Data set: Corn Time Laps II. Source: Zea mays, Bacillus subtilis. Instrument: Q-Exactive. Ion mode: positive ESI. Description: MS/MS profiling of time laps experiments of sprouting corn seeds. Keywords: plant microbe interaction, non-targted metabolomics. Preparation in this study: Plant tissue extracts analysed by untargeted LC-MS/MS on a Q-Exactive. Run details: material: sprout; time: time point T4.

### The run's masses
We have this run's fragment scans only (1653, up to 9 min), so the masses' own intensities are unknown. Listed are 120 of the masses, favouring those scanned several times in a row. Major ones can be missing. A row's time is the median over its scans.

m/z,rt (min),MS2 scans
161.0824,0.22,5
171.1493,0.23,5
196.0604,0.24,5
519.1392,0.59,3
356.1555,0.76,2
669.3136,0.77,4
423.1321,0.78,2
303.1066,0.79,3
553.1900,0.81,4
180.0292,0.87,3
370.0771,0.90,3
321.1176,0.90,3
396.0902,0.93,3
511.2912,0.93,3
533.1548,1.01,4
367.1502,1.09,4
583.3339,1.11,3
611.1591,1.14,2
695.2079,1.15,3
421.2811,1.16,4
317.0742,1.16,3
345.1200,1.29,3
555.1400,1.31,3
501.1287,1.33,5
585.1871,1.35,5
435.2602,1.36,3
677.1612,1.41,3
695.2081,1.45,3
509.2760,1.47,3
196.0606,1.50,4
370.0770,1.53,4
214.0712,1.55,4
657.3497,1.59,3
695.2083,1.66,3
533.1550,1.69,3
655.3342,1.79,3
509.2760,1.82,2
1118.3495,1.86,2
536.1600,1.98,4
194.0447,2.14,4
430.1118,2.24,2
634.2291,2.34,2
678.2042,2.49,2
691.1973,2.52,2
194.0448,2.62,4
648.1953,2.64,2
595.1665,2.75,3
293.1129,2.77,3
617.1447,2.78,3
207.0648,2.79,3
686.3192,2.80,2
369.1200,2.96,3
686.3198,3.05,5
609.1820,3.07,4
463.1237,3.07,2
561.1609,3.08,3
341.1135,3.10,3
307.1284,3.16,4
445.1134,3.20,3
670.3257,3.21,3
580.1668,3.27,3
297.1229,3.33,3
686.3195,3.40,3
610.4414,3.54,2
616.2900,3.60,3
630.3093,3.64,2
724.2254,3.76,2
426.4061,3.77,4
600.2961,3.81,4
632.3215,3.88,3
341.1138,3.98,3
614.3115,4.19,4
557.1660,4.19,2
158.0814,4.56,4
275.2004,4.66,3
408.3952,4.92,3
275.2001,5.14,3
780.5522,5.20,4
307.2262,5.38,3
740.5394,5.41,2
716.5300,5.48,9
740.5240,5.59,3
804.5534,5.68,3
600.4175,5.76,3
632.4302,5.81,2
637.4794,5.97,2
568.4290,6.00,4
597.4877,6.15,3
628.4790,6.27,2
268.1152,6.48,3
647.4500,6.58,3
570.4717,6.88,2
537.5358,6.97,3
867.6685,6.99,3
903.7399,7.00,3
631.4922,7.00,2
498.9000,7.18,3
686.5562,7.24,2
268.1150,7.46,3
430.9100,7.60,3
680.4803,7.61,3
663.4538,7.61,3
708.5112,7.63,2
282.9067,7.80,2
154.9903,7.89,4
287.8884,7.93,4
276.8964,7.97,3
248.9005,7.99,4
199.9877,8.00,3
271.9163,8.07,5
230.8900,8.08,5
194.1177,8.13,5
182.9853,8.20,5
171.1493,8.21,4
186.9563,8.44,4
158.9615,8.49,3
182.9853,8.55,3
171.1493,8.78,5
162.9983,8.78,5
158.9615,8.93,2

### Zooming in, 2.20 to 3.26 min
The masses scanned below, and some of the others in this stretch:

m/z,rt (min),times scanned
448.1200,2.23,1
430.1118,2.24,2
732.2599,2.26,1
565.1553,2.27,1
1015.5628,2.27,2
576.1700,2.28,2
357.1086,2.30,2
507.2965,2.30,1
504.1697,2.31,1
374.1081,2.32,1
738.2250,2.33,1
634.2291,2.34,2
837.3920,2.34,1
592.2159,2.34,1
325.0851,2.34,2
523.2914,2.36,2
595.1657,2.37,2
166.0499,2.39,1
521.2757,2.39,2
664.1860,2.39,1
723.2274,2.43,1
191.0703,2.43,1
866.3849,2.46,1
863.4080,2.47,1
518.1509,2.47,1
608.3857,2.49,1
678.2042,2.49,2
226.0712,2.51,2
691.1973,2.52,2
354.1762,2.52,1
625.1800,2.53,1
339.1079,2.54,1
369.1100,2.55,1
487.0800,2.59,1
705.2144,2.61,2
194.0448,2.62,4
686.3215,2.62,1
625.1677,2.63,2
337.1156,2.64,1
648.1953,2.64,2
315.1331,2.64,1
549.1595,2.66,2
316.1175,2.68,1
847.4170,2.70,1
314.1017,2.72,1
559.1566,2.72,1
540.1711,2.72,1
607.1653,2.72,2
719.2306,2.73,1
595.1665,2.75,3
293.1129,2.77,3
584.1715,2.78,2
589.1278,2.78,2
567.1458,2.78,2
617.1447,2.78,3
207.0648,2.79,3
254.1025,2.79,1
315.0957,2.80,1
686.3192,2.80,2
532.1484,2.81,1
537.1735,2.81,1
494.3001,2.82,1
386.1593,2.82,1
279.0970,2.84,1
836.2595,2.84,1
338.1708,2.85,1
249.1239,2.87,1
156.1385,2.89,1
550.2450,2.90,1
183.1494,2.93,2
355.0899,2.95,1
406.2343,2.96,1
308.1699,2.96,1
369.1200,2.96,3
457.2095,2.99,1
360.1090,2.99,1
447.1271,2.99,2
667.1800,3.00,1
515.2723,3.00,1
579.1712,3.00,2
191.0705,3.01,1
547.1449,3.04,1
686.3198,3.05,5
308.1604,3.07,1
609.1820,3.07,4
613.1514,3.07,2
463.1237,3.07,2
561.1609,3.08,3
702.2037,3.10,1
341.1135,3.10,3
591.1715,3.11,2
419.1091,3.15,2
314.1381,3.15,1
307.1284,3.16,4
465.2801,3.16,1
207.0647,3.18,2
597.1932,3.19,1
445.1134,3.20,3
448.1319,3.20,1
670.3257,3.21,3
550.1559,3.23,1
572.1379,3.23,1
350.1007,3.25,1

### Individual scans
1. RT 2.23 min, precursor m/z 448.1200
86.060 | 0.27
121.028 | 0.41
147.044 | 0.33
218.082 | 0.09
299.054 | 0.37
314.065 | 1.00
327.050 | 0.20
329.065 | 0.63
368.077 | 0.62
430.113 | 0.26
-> Formula candidates: C19H23NNaO10+, score 0.60; C22H20F2NO7+, score 0.29. If right, neutral C19H23NO10, [M+Na]+. Under C19H23NNaO10+: assigned ions: 329.065 C17H13O7+, 327.050 C17H11O7+, 314.065 C16H12NO6+, 299.054 C16H11O6+, 218.082 C12H12NO3+, 147.044 C9H7O2+, 121.028 C7H5O2+, 86.060 C4H8NO+. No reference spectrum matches.

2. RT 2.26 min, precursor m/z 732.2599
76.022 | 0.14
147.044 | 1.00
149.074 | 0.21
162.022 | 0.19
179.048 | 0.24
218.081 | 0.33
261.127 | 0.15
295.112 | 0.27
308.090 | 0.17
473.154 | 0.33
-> No confident formula. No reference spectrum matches.

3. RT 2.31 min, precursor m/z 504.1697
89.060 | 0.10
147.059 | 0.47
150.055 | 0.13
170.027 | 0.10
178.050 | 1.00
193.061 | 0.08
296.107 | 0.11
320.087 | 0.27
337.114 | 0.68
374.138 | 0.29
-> By mass alone: 89.060 C4H9O2+. No confident formula. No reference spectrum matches.

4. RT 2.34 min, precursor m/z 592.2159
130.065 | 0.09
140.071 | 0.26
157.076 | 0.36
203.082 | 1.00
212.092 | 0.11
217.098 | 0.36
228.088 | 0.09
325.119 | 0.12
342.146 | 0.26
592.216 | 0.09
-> By mass alone: 157.076 C10H9N2+, 140.071 C7H10NO2+, 130.065 C9H8N+. No confident formula. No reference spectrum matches.

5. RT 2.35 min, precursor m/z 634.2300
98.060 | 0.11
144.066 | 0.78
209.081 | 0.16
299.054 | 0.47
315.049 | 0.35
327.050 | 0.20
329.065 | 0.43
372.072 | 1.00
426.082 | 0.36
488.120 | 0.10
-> By mass alone: 144.066 C6H10NO3+, 98.060 C5H8NO+. Formula candidates: C34H36NO11+, score 0.16. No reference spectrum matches.

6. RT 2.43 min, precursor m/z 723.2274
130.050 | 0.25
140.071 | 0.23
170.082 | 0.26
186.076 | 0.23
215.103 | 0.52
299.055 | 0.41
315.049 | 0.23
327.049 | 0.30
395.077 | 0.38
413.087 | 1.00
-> By mass alone: 170.082 C8H12NO3+, 140.071 C7H10NO2+, 130.050 C5H8NO3+. No confident formula. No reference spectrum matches.

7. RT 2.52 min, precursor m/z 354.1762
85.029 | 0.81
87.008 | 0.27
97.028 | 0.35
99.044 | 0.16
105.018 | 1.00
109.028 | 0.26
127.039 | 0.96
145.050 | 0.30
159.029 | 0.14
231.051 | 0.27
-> Ion C14H28NO9+, likely [M+NH4]+ of C14H24O9; structure open. (p = 1.00). Class: Fatty Acyls.
Candidates for C14H24O9 [M+NH4]+, with the chance of each:
  CC(C)CCOC1OC(COC(=O)CC(=O)O)C(O)C(O)C1O (in silico) (7%)
  CCCCCOC1OC(COC(=O)CC(=O)O)C(O)C(O)C1O (in silico) (5%)
  none of these (88%)
Fragment ions:
  85.029: C4H5O2+
  87.008: C3H3O3+
  97.028: C5H5O2+
  99.044: C5H7O2+
  105.018: C3H5O4+
  109.028: C6H5O2+
  127.039: C6H7O3+
  145.050: C6H9O4+
  159.029: C6H7O5+

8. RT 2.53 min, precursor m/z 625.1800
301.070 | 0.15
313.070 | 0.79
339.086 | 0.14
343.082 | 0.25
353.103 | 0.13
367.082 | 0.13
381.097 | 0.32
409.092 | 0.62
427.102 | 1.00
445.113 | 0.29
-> Ion formula C28H33O16+; adduct and structure open. (p = 1.00). Class: Flavonoids.
Fragment ions:
  301.070: C16H13O6+
  313.070: C17H13O6+
  339.086: C19H15O6+
  343.082: C18H15O7+
  353.103: C20H17O6+
  367.082: C20H15O7+
  381.097: C21H17O7+
  427.102: C22H19O9+
  445.113: C22H21O10+

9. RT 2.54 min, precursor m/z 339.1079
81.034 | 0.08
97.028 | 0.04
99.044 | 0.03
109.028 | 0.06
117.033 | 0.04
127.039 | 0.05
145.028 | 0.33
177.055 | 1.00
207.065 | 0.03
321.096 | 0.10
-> Ion formula C16H19O8+; adduct and structure open. (p = 1.00). Class: Cinnamic acids and derivatives.
Fragment ions:
  81.034: C5H5O+
  97.028: C5H5O2+
  109.028: C6H5O2+
  117.033: C8H5O+
  127.039: C6H7O3+
  145.028: C9H5O2+
  177.055: C10H9O3+
  321.096: C16H17O7+

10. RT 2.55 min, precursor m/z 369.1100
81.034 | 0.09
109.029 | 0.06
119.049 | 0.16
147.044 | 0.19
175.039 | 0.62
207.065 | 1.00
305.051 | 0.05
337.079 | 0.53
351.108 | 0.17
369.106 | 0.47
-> By mass alone: 109.029 C6H5O2+, 81.034 C5H5O+. No confident formula. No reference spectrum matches.

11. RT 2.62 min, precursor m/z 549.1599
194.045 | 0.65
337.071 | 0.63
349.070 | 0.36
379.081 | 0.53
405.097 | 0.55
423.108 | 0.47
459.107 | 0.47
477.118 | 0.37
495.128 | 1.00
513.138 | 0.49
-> Ion C26H29O13+, likely [M+H]+ of C26H28O13; structure open. (p = 0.98).
Candidates for C26H28O13 [M+H]+, with the chance of each:
  CC1OC(c2c(O)c(C3OCC(O)C(O)C3O)c3oc(-c4ccc(O)cc4)cc(=O)c3c2O)C(O)C(O)C1O (in silico) (8%)
  CC1OC(c2c(O)c(C3OCC(O)C(O)C3O)c(O)c3c(=O)cc(-c4ccc(O)cc4)oc23)C(O)C(O)C1O (in silico) (4%)
  none of these (88%)
Fragment ions:
  337.071: C19H13O6+
  405.097: C23H17O7+
  423.108: C23H19O8+
  459.107: C26H19O8+
  477.118: C26H21O9+
  495.128: C26H23O10+
  513.138: C26H25O11+

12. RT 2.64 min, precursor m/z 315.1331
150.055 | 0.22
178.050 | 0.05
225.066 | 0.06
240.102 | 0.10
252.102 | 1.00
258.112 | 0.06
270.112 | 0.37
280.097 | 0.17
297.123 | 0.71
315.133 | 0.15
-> Ion C17H19N2O4+, likely [M+H]+ of C17H18N2O4; structure open. (p = 0.74).
Fragment ions:
  150.055: C8H8NO2+
  178.050: C9H8NO3+
  225.066: C13H9N2O2+
  240.102: C15H14NO2+
  252.102: C16H14NO2+
  258.112: C15H16NO3+
  270.112: C16H16NO3+
  280.097: C17H14NO3+
  297.123: C17H17N2O3+
  315.133: precursor

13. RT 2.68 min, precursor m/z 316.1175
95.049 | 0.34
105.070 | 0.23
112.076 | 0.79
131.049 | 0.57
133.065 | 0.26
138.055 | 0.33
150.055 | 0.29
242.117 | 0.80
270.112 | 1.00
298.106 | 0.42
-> Ion C17H18NO5+, likely [M+H]+ of C17H17NO5; structure open. (p = 0.84).
Candidates for C17H17NO5 [M+H]+, with the chance of each:
  O=C(O)C(Cc1ccccc1)n1c(O)c2c(c1O)C1CCC2O1 (16%)
  none of these (84%)
Fragment ions:
  95.049: C6H7O+
  105.070: C8H9+
  112.076: C6H10NO+
  131.049: C9H7O+
  133.065: C9H9O+
  138.055: C7H8NO2+
  150.055: C8H8NO2+
  242.117: C15H16NO2+
  270.112: C16H16NO3+

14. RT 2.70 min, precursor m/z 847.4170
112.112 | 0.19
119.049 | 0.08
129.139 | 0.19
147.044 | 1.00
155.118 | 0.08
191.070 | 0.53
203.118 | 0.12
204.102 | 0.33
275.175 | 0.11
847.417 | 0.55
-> By mass alone: 129.139 C7H17N2+, 112.112 C7H14N+. No confident formula. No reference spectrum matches.

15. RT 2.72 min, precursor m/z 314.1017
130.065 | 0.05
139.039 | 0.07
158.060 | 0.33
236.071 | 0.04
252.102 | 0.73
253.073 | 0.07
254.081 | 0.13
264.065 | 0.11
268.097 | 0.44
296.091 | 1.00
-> Ion C17H16NO5+, likely [M+H]+ of C17H15NO5; structure open. (p = 0.90).
Fragment ions:
  130.065: C9H8N+
  139.039: C7H7O3+
  158.060: C10H8NO+
  252.102: C16H14NO2+
  254.081: C15H12NO3+
  264.065: C16H10NO3+
  268.097: C16H14NO3+
  296.091: C17H14NO4+

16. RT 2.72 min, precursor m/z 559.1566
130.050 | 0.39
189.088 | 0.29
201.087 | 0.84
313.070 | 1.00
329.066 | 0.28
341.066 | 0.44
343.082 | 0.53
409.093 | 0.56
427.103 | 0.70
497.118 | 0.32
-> Best ion formula, uncertain: C26H32KO11+. Another ion of the same compound would help confirm this.

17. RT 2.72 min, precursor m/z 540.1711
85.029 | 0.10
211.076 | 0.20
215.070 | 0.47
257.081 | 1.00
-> Ion C24H30NO13+, likely [M+NH4]+ of C24H26O13; structure open. (p = 0.90).
Fragment ions:
  85.029: C4H5O2+
  211.076: C14H11O2+
  215.070: C13H11O3+
  257.081: C15H13O4+

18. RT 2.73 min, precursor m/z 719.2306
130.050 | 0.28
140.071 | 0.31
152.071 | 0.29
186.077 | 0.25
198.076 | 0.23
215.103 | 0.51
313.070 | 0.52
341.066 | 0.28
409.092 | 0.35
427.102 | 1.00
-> By mass alone: 152.071 C8H10NO2+, 140.071 C7H10NO2+, 130.050 C5H8NO3+. Formula candidates: C33H39N2O16+, score 0.19. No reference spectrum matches.

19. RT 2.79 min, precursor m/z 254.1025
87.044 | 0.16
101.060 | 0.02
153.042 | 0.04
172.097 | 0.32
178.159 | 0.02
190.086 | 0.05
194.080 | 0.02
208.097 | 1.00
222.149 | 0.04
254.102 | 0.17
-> C12H16NO5+ fits the precursor's mass; [M+H]+ of C12H15NO5. Structure not assigned.
Fragment ions:
  87.044: C4H7O2+
  172.097: C8H14NO3+
  190.086: C11H12NO2+
  208.097: C11H14NO3+
  254.102: precursor

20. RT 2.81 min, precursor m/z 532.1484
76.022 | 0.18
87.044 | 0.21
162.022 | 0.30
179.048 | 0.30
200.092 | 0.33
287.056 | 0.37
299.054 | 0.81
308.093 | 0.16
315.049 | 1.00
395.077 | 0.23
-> By mass alone: 87.044 C4H7O2+. No confident formula. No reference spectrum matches.

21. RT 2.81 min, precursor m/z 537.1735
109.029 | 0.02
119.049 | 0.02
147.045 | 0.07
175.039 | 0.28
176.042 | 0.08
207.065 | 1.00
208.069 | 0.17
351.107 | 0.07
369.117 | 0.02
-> Ion formula C24H29N2O12+; adduct and structure open. (p = 0.97).
Fragment ions:
  147.045: C9H7O2+
  175.039: C10H7O3+
  207.065: C11H11O4+
  351.107: C17H19O8+

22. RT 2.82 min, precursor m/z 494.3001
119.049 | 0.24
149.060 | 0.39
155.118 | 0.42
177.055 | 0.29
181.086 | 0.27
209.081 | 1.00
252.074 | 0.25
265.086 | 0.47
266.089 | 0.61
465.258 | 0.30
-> By mass alone: 155.118 C8H15N2O+. No confident formula. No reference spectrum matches.

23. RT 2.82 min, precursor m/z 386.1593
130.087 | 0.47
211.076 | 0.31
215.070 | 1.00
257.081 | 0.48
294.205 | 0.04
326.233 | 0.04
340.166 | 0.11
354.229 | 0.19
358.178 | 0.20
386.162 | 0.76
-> Formula candidates: C21H24NO6+, score 0.82. Under C21H24NO6+: fragments: 257.081 C15H13O4+, 215.070 C13H11O3+, 211.076 C14H11O2+, 130.087 C6H12NO2+. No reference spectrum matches.

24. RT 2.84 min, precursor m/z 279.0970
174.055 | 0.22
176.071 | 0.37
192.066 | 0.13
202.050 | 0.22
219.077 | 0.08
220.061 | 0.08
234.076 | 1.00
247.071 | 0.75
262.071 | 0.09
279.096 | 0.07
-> Ion formula C13H15N2O5+; adduct and structure open. (p = 0.95).
Fragment ions:
  174.055: C10H8NO2+
  176.071: C10H10NO2+
  192.066: C10H10NO3+
  202.050: C11H8NO3+
  219.077: C11H11N2O3+
  220.061: C11H10NO4+
  234.076: C12H12NO4+
  247.071: C12H11N2O4+
  262.071: C13H12NO5+
  279.096: precursor

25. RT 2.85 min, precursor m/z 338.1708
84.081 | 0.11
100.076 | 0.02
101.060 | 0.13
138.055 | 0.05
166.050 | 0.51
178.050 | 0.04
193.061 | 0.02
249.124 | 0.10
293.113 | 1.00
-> Ion formula C16H24N3O5+; adduct and structure open. (p = 0.99).
Fragment ions:
  84.081: C5H10N+
  101.060: C5H9O2+
  138.055: C7H8NO2+
  166.050: C8H8NO3+
  249.124: C13H17N2O3+
  293.113: C14H17N2O5+

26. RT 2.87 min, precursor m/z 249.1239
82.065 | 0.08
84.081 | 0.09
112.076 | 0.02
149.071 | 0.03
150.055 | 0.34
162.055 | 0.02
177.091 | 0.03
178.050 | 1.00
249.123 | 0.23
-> Ion C13H17N2O3+, likely [M+H]+ of C13H16N2O3; structure open. (p = 0.73).
Fragment ions:
  82.065: C5H8N+
  84.081: C5H10N+
  150.055: C8H8NO2+
  178.050: C9H8NO3+
  249.123: precursor

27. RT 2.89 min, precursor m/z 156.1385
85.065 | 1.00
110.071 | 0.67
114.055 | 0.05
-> Ion formula C9H18NO+; adduct and structure open. (p = 0.99).
Fragment ions:
  85.065: C5H9O+

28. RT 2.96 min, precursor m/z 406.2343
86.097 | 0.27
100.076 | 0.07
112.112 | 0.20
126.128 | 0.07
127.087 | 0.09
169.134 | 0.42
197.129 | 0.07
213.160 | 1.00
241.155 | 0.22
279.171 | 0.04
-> Ion C21H32N3O5+, likely [M+H]+ of C21H31N3O5; structure open. (p = 0.95).
Fragment ions:
  86.097: C5H12N+
  100.076: C5H10NO+
  112.112: C7H14N+
  126.128: C8H16N+
  127.087: C6H11N2O+
  169.134: C9H17N2O+
  197.129: C10H17N2O2+
  213.160: C11H21N2O2+
  241.155: C12H21N2O3+

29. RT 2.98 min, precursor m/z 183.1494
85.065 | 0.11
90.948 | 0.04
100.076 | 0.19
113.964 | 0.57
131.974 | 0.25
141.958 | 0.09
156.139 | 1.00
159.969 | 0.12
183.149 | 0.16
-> Ion C10H19N2O+, likely [M+H]+ of C10H18N2O; structure open. (p = 0.93).
Fragment ions:
  85.065: C5H9O+
  100.076: C5H10NO+
  156.139: C9H18NO+
  183.149: precursor

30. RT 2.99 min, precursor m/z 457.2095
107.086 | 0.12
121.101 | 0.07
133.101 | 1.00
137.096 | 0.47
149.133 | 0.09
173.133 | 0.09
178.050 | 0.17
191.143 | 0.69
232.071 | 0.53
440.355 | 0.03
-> Ion formula C22H33O10+; adduct and structure open. (p = 0.98). Class: Fatty Acyls.
Fragment ions:
  107.086: C8H11+
  121.101: C9H13+
  133.101: C10H13+
  137.096: C9H13O+
  149.133: C11H17+
  173.133: C13H17+
  191.143: C13H19O+

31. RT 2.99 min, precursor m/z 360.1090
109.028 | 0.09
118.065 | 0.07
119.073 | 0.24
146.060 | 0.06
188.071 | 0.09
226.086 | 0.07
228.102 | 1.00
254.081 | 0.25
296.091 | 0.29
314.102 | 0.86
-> Formula candidates: C18H18NO7+, score 0.58. If right, neutral C18H17NO7, [M+H]+. Under C18H18NO7+: assigned product ions: 314.102 C17H16NO5+, 296.091 C17H14NO4+, 254.081 C15H12NO3+, 228.102 C14H14NO2+, 226.086 C14H12NO2+, 188.071 C11H10NO2+, 146.060 C9H8NO+, 118.065 C8H8N+, 109.028 C6H5O2+. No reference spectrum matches.

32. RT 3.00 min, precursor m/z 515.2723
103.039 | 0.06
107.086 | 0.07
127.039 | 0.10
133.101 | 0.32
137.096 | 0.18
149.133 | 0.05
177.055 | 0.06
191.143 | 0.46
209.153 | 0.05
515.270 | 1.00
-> By mass alone: 149.133 C11H17+, 137.096 C9H13O+, 133.101 C10H13+, 127.039 C6H7O3+, 107.086 C8H11+, 103.039 C4H7O3+. No confident formula. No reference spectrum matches.

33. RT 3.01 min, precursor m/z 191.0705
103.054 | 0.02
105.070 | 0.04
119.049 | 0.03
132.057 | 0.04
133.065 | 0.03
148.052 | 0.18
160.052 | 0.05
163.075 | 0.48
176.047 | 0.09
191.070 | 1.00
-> [M+H-H2O]+, C11H12O4, COc1ccc(C=CC(=O)O)cc1OC, 3,4-Dimethoxycinnamic acid [level 2]. (Phenylpropanoids and polyketides > Cinnamic acids and derivatives).
Fragment ions:
  103.054: C8H7+
  105.070: C8H9+
  119.049: C8H7O+
  133.065: C9H9O+
  148.052: C9H8O2+•
  160.052: C10H8O2+•
  163.075: C10H11O2+
  176.047: C10H8O3+•
  191.070: precursor

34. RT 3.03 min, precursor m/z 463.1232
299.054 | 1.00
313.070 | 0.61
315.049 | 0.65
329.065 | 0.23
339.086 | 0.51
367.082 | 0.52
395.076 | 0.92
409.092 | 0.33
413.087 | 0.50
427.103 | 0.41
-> Ion formula C22H23O11+; adduct and structure open. (p = 0.99).
Fragment ions:
  299.054: C16H11O6+
  313.070: C17H13O6+
  315.049: C16H11O7+
  329.065: C17H13O7+
  339.086: C19H15O6+
  367.082: C20H15O7+
  395.076: C21H15O8+
  409.092: C22H17O8+
  413.087: C21H17O9+
  427.103: C22H19O9+

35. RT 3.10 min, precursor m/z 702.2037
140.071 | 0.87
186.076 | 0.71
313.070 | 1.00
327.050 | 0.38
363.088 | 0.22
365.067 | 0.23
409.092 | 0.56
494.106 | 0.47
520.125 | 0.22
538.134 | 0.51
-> Formula candidates: C33H36NO16+, score 0.80. Under C33H36NO16+: fragment formulas: 538.134 C27H24NO11+, 520.125 C27H22NO10+, 409.092 C22H17O8+, 327.050 C17H11O7+, 313.070 C17H13O6+, 186.076 C8H12NO4+. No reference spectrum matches.

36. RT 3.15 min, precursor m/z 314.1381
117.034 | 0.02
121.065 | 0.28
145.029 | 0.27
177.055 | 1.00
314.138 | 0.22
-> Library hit: feruloyltyramine; C18H19NO4; [M+H]+; COc1cc(C=CC(=O)NCCc2ccc(O)cc2)ccc1O. Compound class: Phenols.
Fragment ions:
  117.034: C8H5O+
  121.065: C8H9O+
  145.029: C9H5O2+
  177.055: C10H9O3+ feruloyl acylium
  314.138: precursor

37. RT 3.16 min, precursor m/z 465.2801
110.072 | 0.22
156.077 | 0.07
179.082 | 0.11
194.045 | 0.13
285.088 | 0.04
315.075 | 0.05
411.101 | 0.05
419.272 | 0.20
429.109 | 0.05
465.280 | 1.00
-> By mass alone: 156.077 C6H10N3O2+, 110.072 C5H8N3+. Often a marker: 110.072 (histidine immonium); isomers are possible. No confident formula. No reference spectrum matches.

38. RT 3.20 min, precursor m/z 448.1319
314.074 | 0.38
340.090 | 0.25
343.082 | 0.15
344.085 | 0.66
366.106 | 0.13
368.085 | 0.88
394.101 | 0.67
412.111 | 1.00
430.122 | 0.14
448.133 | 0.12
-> Neutral losses: H2O to 430.122, 2 H2O to 412.111, 3 H2O to 394.101. Formula candidates: C18H21F3N3O7+, score 0.08. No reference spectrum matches.

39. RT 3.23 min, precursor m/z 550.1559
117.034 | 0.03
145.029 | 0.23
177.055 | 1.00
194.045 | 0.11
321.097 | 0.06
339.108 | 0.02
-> Ion C25H28NO13+, likely [M+H]+ of C25H27NO13; structure open. (p = 0.94). Class: Cinnamic acids and derivatives.
Fragment ions:
  145.029: C9H5O2+
  177.055: C10H9O3+
  194.045: C9H8NO4+
  321.097: C16H17O7+

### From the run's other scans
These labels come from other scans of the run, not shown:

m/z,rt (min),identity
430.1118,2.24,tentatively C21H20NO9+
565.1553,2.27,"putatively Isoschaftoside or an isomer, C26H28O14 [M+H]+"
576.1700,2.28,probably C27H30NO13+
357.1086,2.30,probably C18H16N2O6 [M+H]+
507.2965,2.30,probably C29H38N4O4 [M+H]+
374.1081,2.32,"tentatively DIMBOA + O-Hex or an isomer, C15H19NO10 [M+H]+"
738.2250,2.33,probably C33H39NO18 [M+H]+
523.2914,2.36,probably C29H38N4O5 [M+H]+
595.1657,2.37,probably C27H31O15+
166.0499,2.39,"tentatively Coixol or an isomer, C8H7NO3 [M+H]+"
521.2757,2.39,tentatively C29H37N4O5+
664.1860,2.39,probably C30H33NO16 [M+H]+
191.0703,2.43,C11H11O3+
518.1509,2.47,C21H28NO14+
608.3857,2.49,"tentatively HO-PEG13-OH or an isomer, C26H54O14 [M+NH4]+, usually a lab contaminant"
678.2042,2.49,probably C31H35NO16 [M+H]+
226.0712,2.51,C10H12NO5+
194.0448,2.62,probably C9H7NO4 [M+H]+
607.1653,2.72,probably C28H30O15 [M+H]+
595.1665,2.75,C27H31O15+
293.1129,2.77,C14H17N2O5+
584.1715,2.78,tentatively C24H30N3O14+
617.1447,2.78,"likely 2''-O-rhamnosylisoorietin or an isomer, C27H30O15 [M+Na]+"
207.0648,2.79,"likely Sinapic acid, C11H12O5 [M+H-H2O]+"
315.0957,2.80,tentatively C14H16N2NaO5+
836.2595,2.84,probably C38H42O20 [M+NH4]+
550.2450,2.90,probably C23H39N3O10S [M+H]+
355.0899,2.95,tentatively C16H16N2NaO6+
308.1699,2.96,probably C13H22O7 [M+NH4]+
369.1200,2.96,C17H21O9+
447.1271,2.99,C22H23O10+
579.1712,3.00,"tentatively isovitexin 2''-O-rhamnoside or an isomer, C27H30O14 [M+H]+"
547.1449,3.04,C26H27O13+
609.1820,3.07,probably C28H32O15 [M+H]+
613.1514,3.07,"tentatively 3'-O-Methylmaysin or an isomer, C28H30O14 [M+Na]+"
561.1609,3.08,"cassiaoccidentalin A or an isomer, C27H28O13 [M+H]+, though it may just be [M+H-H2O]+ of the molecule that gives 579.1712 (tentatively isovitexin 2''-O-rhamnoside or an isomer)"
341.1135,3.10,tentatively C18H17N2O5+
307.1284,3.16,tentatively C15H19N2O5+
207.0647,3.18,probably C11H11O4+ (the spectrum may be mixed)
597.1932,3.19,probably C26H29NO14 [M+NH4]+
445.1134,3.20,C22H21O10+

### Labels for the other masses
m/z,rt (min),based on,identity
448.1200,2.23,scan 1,not assigned
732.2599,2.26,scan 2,not assigned
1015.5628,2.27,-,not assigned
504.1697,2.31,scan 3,not assigned
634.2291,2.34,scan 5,not assigned
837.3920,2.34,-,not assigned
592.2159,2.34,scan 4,not assigned
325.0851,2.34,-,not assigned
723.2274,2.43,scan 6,not assigned
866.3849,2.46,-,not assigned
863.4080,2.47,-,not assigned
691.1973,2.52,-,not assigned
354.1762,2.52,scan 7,probably C14H24O9 [M+NH4]+
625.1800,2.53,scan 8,C28H33O16+
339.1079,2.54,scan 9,C16H19O8+
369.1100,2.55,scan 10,not assigned
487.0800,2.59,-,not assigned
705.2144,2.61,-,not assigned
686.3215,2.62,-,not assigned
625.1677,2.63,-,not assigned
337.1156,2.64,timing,probably [M+Na]+ of the molecule that gives 315.1331 (C17H18N2O4)
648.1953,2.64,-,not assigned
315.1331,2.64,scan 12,probably C17H18N2O4 [M+H]+
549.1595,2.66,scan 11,probably C26H28O13 [M+H]+
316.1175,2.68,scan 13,probably C17H17NO5 [M+H]+
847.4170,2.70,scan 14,not assigned
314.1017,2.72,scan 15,probably C17H15NO5 [M+H]+
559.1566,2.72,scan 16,tentatively C26H32KO11+
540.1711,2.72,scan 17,probably C24H26O13 [M+NH4]+
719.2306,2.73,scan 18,not assigned
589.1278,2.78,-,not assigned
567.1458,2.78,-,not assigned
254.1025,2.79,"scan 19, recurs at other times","probably C12H15NO5 [M+H]+ (perhaps background, or a peak's tail)"
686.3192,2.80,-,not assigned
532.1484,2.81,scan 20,not assigned
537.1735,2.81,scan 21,C24H29N2O12+
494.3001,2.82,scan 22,not assigned
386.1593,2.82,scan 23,not assigned
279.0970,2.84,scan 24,C13H15N2O5+
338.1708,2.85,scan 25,C16H24N3O5+
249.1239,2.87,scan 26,probably C13H16N2O3 [M+H]+
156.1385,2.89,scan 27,C9H18NO+
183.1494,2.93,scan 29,probably C10H18N2O [M+H]+
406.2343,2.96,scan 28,probably C21H31N3O5 [M+H]+
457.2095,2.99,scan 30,C22H33O10+
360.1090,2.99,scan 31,not assigned
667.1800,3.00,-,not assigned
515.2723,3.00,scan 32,not assigned
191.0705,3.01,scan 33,"putatively 3,4-Dimethoxycinnamic acid, C11H12O4 [M+H-H2O]+"
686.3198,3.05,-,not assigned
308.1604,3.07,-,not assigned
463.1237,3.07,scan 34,C22H23O11+
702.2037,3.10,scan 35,not assigned
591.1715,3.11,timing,probably [M+H]+ of the molecule that gives 613.1514 (tentatively 3'-O-Methylmaysin or an isomer)
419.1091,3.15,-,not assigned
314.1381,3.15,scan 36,"putatively feruloyltyramine, C18H19NO4 [M+H]+"
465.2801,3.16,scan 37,not assigned
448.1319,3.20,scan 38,not assigned
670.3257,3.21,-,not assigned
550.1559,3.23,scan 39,probably C25H27NO13 [M+H]+
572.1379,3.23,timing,probably [M+Na]+ of the molecule that gives 550.1559 (C25H27NO13)
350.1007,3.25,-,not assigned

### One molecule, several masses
- At 2.64 min, 2 masses probably come from one molecule, C17H18N2O4: 315.1331 [M+H]+ and 337.1156 [M+Na]+.
- At 3.07 min, 2 masses probably come from one molecule, tentatively 3'-O-Methylmaysin or an isomer (C28H30O14): 613.1514 [M+Na]+ and 591.1715 [M+H]+.
- At 3.23 min, 2 masses probably come from one molecule, C25H27NO13: 550.1559 [M+H]+ and 572.1379 [M+Na]+.